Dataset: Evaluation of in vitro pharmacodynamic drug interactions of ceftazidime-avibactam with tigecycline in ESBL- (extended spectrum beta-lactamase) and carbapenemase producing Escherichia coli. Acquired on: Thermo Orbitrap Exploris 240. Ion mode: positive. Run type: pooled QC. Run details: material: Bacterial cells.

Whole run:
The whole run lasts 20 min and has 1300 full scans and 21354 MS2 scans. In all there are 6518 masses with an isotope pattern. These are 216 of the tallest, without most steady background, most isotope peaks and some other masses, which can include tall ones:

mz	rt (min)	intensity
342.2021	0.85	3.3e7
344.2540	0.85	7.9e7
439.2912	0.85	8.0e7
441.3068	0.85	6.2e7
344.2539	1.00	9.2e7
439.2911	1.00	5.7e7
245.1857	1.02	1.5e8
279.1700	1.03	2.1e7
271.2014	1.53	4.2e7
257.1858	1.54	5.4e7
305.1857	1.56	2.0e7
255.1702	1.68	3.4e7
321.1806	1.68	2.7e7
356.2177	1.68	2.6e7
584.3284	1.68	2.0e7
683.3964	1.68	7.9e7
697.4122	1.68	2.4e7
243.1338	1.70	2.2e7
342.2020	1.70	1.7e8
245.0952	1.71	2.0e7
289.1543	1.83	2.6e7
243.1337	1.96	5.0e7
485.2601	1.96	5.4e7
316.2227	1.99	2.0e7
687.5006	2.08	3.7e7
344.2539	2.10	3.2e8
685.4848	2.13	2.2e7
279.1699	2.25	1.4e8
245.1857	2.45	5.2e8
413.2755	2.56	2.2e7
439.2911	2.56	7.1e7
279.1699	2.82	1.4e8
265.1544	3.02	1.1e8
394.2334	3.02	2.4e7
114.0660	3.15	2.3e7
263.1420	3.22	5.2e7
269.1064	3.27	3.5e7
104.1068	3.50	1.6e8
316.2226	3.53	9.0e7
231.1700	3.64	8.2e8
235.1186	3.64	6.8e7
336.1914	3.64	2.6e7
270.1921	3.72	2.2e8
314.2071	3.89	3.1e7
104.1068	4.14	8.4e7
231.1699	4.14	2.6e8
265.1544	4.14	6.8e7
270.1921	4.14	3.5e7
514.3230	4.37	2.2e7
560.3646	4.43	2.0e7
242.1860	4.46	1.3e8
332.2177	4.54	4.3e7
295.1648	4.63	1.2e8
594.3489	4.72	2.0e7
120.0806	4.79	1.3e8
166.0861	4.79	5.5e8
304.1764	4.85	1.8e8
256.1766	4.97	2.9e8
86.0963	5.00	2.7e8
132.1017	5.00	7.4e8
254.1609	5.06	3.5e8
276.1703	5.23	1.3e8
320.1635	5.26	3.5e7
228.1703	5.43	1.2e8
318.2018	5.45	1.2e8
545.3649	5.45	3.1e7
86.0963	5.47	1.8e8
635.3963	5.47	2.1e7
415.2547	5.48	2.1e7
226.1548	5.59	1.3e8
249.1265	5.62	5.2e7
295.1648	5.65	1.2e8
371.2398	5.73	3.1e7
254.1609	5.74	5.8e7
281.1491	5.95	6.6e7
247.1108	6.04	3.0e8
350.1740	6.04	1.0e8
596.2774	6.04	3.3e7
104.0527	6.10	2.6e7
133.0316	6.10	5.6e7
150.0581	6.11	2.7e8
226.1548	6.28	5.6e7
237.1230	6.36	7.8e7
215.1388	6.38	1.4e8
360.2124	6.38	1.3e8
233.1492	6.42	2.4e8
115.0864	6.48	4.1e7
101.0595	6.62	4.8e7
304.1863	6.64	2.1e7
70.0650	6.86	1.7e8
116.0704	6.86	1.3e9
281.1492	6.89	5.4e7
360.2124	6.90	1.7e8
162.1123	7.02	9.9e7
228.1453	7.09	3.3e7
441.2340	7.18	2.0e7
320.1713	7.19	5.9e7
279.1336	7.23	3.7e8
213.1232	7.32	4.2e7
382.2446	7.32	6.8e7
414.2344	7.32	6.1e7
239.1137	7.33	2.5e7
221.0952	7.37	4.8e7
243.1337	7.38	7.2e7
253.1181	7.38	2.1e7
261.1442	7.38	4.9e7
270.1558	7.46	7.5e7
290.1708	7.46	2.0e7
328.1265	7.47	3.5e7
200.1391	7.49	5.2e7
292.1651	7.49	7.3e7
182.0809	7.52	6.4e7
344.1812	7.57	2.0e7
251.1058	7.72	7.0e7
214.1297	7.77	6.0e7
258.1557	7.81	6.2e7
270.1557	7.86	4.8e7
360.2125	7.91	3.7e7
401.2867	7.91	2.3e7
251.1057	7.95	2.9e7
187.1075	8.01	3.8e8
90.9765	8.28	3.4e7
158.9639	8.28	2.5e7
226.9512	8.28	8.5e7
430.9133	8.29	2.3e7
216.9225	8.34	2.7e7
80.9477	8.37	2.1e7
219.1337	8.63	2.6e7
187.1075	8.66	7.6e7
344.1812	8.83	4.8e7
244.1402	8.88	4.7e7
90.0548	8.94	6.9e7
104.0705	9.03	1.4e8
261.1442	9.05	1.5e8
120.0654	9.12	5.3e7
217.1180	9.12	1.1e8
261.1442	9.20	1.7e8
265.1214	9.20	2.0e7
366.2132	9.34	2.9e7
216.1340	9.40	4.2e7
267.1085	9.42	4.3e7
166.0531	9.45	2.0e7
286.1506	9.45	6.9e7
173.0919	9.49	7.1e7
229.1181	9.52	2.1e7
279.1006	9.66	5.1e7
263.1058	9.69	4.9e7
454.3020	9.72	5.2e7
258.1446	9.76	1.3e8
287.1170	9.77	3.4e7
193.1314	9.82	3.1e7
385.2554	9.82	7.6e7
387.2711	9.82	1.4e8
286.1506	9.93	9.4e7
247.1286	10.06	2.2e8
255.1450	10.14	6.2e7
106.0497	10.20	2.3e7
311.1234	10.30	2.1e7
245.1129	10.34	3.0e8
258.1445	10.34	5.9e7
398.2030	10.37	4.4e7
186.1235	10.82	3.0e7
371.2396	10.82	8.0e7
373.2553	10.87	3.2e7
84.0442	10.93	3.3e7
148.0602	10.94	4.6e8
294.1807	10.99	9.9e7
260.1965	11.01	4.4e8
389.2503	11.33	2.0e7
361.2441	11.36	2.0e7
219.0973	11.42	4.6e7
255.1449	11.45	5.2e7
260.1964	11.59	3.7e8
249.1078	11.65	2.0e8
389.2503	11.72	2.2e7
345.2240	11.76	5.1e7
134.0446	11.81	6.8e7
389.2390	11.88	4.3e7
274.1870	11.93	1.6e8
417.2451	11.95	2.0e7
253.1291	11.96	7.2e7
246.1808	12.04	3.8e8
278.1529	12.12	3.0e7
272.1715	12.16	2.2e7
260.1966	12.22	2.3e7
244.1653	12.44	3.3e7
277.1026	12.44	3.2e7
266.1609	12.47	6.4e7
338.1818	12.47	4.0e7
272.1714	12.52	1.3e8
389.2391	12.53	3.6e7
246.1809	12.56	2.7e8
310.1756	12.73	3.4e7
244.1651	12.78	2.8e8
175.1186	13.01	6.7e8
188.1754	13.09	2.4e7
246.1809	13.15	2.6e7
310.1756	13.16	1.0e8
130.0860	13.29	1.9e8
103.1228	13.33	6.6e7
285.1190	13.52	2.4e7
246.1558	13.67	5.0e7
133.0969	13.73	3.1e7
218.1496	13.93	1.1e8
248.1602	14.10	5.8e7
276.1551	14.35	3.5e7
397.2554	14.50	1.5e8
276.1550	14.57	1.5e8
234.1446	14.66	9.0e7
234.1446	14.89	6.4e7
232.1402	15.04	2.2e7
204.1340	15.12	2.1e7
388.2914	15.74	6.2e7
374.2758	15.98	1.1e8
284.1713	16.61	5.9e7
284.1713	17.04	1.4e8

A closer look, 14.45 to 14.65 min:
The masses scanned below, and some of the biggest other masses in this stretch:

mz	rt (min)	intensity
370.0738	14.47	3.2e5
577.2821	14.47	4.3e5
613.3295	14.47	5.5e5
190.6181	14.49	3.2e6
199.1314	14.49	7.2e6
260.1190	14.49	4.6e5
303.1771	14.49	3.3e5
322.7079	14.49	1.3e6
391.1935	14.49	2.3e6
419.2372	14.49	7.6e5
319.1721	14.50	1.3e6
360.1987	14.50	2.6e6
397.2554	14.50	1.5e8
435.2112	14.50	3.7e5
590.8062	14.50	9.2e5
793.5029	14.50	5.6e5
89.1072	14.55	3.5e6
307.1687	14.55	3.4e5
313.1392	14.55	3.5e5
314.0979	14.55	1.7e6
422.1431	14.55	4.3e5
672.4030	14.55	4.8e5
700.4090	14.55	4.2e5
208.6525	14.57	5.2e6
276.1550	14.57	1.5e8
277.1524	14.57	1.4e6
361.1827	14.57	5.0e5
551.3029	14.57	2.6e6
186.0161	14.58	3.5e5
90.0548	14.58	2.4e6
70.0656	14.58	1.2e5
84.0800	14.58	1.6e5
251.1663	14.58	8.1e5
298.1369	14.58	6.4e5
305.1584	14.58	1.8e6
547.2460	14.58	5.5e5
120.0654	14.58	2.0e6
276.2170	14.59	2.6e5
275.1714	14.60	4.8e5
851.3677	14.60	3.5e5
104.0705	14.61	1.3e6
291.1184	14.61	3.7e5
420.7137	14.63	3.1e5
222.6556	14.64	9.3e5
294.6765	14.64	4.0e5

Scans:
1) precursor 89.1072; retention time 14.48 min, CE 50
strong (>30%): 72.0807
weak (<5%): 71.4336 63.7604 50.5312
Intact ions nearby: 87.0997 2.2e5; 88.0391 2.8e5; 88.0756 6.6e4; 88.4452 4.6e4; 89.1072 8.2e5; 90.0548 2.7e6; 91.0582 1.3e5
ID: Ion C4H13N2+, likely [M+H]+ of C4H12N2; structure open. Class: Organonitrogen compounds. A better scan would help confirm this.
Structure candidates for C4H12N2 [M+H]+, most likely first: Putrescine, NCCCCN, p=0.14; 1,1-Dimethylethylenediamine, CN(C)CCN, p=0.04; N'-methylpropane-1,3-diamine, CNCCCN, p=0.03; N-Ethylethylenediamine, CCNCCN, p=0.03; not listed, p=0.76
Peaks: 72.0807 C4H10N+ (loss of NH3)

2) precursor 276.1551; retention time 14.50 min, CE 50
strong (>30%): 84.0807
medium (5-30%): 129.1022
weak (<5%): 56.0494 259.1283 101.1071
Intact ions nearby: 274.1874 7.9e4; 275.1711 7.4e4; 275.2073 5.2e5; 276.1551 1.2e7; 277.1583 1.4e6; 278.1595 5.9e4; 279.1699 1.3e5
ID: Tentatively lysylglutamic acid, NCCCCC(N)C(=O)NC(CCC(=O)O)C(=O)O or a related isomer (C11H21N3O5, [M+H]+). Class: Carboxylic acids and derivatives.
Peaks: 84.0807 C5H10N+; 129.1022 C6H13N2O+

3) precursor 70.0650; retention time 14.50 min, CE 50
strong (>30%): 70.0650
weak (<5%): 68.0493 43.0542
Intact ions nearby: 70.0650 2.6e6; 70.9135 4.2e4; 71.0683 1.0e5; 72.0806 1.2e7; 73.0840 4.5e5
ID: Composition C4H8N+; not identified further.

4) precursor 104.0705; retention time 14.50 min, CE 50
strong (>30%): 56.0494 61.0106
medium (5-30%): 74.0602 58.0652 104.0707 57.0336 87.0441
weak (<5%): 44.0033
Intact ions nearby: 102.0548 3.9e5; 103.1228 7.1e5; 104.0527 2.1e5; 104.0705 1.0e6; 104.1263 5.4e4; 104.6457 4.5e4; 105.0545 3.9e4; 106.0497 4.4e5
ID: Ion C4H10NO2+, likely [M+H]+ of C4H9NO2; structure open.
Structure candidates for C4H9NO2 [M+H]+, most likely first: (3-aminooxetan-3-yl)methanol, NC1(CO)COC1, p=0.11; not listed, p=0.89
Peaks: 56.0494 C3H6N+ (loss of CH4O2); 57.0336 C3H5O+ (loss of CH5NO); 58.0652 C3H8N+ (loss of CH2O2); 74.0602 C3H8NO+ (loss of CH2O); 87.0441 C4H7O2+ (loss of NH3); 104.0707 precursor

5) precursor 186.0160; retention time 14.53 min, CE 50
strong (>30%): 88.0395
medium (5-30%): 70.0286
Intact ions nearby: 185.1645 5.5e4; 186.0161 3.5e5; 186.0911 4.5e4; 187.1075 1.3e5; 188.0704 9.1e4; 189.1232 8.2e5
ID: Likely O-phosphoserine, NC(COP(=O)(O)O)C(=O)O (C3H8NO6P, [M+H]+).
Structure candidates for C3H8NO6P [M+H]+, most likely first: O-phosphoserine, NC(COP(=O)(O)O)C(=O)O, p=0.89; not listed, p=0.11
Peaks: 70.0286 C3H4NO+; 88.0395 C3H6NO2+ (loss of H3PO4)

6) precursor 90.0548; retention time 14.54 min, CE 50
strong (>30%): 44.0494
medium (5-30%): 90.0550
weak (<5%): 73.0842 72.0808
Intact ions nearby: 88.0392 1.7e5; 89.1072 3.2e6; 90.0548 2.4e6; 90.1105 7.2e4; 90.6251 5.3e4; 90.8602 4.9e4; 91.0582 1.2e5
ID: [M+H]+ of C3H7NO2; best candidate, uncertain: Alanine, CC(N)C(=O)O. Class: Carboxylic acids and derivatives.
Structure candidates for C3H7NO2 [M+H]+, most likely first: Alanine, CC(N)C(=O)O, p=0.65; Sarcosine, CNCC(=O)O, p=0.06; not listed, p=0.29
Peaks: 44.0494 C2H6N+ (loss of CH2O2); 90.0550 precursor

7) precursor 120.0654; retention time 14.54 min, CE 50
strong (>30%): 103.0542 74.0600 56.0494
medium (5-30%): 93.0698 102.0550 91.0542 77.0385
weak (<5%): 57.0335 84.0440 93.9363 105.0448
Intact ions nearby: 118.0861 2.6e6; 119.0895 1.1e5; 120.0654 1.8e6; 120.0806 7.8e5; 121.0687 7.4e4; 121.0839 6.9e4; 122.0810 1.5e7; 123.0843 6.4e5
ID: Composition C4H10NO3+; not identified further. Class: Carboxylic acids and derivatives.
Peaks: 56.0494 C3H6N+ (loss of CH2O2 + H2O); 57.0335 C3H5O+ (loss of CH5NO2); 74.0600 C3H8NO+ (loss of CH2O2); 84.0440 C4H6NO+ (loss of 2 H2O); 102.0550 C4H8NO2+ (loss of H2O)

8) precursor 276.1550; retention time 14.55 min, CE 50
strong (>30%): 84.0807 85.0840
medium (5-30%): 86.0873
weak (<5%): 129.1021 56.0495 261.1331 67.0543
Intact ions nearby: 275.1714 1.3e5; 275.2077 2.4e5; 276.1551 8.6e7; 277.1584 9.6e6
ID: Tentatively lysylglutamic acid, NCCCCC(N)C(=O)NC(CCC(=O)O)C(=O)O or a related isomer (C11H21N3O5, [M+H]+). Class: Carboxylic acids and derivatives.
Peaks: 84.0807 C5H10N+

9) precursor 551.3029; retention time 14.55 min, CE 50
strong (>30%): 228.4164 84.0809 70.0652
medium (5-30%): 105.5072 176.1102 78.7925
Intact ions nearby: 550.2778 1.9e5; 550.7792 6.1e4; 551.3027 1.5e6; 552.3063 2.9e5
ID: Elutes with scan 2, and the two masses fit one molecule, C11H21N3O5, as [M+H]+ there and [2M+H]+ here. That would make the ion C22H43N6O10+.

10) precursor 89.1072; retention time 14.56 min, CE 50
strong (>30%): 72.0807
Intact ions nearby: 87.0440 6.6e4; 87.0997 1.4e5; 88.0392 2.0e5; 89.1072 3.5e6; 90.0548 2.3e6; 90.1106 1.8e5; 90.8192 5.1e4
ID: [M+H]+ of C4H12N2; best candidate, uncertain: Putrescine, NCCCCN. Class: Organonitrogen compounds.
Structure candidates for C4H12N2 [M+H]+, most likely first: Putrescine, NCCCCN, p=0.66; N-Ethylethylenediamine, CCNCCN, p=0.11; not listed, p=0.23
Peaks: 72.0807 C4H10N+ (loss of NH3)

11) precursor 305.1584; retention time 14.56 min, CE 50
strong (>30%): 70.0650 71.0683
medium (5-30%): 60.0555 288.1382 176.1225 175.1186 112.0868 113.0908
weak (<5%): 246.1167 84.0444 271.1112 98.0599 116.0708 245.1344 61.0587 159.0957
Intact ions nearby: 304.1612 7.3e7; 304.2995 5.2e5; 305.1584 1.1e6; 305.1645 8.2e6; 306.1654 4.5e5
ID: Low-mass fragments fit 112.0868 C5H10N3+, 70.0650 C4H8N+. The spectrum may be mixed.

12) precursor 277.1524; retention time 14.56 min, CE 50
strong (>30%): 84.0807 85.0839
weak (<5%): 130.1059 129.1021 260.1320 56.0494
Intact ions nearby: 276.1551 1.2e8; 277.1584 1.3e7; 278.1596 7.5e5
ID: Best ion formula, uncertain: C13H22N2NaO3+. Another ion of the same compound would help confirm this. The spectrum may be mixed.
Peaks: 84.0807 C5H10N+; 129.1021 C6H13N2O+

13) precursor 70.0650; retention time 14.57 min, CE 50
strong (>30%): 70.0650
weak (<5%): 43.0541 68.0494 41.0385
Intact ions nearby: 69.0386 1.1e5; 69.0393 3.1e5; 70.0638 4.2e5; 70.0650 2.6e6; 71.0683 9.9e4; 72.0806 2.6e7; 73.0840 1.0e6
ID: Composition C4H8N+; not identified further.
Peaks: 41.0385 C3H5+ (loss of CH3N); 43.0541 C3H7+ (loss of HCN); 70.0650 precursor

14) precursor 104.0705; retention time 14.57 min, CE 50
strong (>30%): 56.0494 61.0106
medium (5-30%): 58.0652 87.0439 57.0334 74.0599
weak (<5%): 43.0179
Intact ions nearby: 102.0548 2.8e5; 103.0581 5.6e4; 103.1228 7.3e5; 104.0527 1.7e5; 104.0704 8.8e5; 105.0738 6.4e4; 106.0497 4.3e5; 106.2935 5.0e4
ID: Ion C4H10NO2+, likely [M+H]+ of C4H9NO2; structure open.
Structure candidates for C4H9NO2 [M+H]+, most likely first: (3-aminooxetan-3-yl)methanol, NC1(CO)COC1, p=0.11; not listed, p=0.89
Peaks: 43.0179 C2H3O+ (loss of C2H7NO); 56.0494 C3H6N+ (loss of CH4O2); 57.0334 C3H5O+ (loss of CH5NO); 58.0652 C3H8N+ (loss of CH2O2); 74.0599 C3H8NO+ (loss of CH2O); 87.0439 C4H7O2+ (loss of NH3)

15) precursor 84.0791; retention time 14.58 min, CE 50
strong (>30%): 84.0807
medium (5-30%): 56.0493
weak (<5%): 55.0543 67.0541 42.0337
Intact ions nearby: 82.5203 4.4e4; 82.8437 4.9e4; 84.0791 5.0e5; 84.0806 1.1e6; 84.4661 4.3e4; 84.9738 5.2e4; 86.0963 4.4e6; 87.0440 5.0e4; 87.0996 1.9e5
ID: Appears at about the same time as scan 2, whose fragments include this mass, so it may be a piece formed before the scan. Going by this scan only: Ion C5H10N+, likely [M+H]+ of C5H9N; structure open.
Structure candidates for C5H9N [M+H]+, most likely first: Pentanenitrile, CCCCC#N, p=0.11; 2-ethyl-3-methyl-2H-azirine, CCC1N=C1C, p=0.05; 2-Methylbutyronitrile, CCC(C)C#N, p=0.05; not listed, p=0.79
Peaks: 42.0337 C2H4N+ (loss of C3H6); 55.0543 C4H7+ (loss of CH3N); 56.0493 C3H6N+ (loss of C2H4); 67.0541 C5H7+ (loss of NH3); 84.0807 precursor

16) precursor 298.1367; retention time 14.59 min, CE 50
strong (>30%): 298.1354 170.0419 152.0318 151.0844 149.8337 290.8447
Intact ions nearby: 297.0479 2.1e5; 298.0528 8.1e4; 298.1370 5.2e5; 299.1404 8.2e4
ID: Elutes with scan 2, and together they fit one molecule, C11H21N3O5, as [M+H]+ there and [M+Na]+ here. So this ion is probably C11H21N3NaO5+.
Peaks: 151.0844 C6H12N2NaO+; 152.0318 C5H7NNaO3+; 170.0419 C5H9NNaO4+; 298.1354 precursor

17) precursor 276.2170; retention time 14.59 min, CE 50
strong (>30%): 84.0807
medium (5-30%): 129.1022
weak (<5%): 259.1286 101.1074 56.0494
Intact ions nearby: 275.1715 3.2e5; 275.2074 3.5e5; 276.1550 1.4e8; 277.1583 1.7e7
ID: Ranked ion formulas (unconfirmed): C14H30NO4+, score 0.55. Low-mass fragments fit 84.0807 C5H10N+. The spectrum may be mixed.

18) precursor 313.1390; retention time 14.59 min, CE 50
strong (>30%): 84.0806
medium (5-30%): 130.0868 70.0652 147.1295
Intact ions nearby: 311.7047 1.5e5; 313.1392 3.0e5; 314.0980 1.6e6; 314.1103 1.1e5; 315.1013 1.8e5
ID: Best ion formula, uncertain: C14H21N2O6+.
Peaks: 70.0652 C4H8N+; 84.0806 C5H10N+; 130.0868 C6H12NO2+

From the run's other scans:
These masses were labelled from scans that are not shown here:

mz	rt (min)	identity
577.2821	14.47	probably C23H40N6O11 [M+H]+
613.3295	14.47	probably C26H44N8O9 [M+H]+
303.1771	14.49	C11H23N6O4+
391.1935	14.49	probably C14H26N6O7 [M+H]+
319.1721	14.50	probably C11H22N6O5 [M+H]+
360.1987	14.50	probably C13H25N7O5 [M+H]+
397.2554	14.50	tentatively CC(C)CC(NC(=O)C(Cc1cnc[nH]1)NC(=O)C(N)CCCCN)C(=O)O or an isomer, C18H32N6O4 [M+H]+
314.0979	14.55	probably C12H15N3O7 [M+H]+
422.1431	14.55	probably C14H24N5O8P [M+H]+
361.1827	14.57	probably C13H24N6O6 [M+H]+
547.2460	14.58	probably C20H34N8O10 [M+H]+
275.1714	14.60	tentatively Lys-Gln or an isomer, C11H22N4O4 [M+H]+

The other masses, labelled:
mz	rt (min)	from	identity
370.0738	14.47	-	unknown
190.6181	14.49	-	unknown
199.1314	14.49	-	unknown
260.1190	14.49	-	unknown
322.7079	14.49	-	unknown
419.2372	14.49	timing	probably [M+Na]+ of the molecule that gives 397.2554 (C18H32N6O4)
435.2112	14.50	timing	probably [M+K]+ of the molecule that gives 397.2554 (C18H32N6O4)
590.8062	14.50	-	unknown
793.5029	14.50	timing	probably [2M+H]+ of the molecule that gives 397.2554 (C18H32N6O4)
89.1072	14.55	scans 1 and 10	tentatively Putrescine, C4H12N2 [M+H]+
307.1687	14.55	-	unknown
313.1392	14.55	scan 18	tentatively C14H21N2O6+
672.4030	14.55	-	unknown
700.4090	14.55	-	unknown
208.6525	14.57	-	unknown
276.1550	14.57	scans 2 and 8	tentatively lysylglutamic acid or an isomer, C11H21N3O5 [M+H]+
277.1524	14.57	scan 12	tentatively C13H22N2NaO3+ (the spectrum may be mixed)
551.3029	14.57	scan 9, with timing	probably [2M+H]+ of the molecule that gives 276.1550 (tentatively lysylglutamic acid or an isomer)
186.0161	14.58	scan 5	likely O-phosphoserine, C3H8NO6P [M+H]+
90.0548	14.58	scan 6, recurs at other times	tentatively Alanine, C3H7NO2 [M+H]+ (perhaps background, or a peak's tail)
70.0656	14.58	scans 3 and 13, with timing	C4H8N+, probably an in-source fragment of the molecule that gives 313.1392 (tentatively C14H21N2O6+)
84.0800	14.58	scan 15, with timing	C5H10N+, probably an in-source fragment of the molecule that gives 276.1550 (tentatively lysylglutamic acid or an isomer)
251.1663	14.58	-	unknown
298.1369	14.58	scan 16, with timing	probably [M+Na]+ of the molecule that gives 276.1550 (tentatively lysylglutamic acid or an isomer)
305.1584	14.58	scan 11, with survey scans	probably an isotope peak of 304.1611
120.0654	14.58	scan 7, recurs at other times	C4H10NO3+ (perhaps background, or a peak's tail)
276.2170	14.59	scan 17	unknown
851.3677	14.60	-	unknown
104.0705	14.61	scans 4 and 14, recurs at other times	probably C4H9NO2 [M+H]+ (perhaps background, or a peak's tail)
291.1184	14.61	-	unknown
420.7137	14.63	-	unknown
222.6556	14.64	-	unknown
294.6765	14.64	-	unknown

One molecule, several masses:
- At 14.50 min, 4 masses probably come from one molecule, tentatively CC(C)CC(NC(=O)C(Cc1cnc[nH]1)NC(=O)C(N)CCCCN)C(=O)O or an isomer (C18H32N6O4): 397.2554 [M+H]+, 419.2372 [M+Na]+, 435.2112 [M+K]+ and 793.5029 [2M+H]+.
- At 14.57 min, 4 masses probably come from one molecule, tentatively lysylglutamic acid or an isomer (C11H21N3O5): 276.1550 [M+H]+, 298.1369 [M+Na]+, 551.3029 [2M+H]+ and 84.0800 fragment.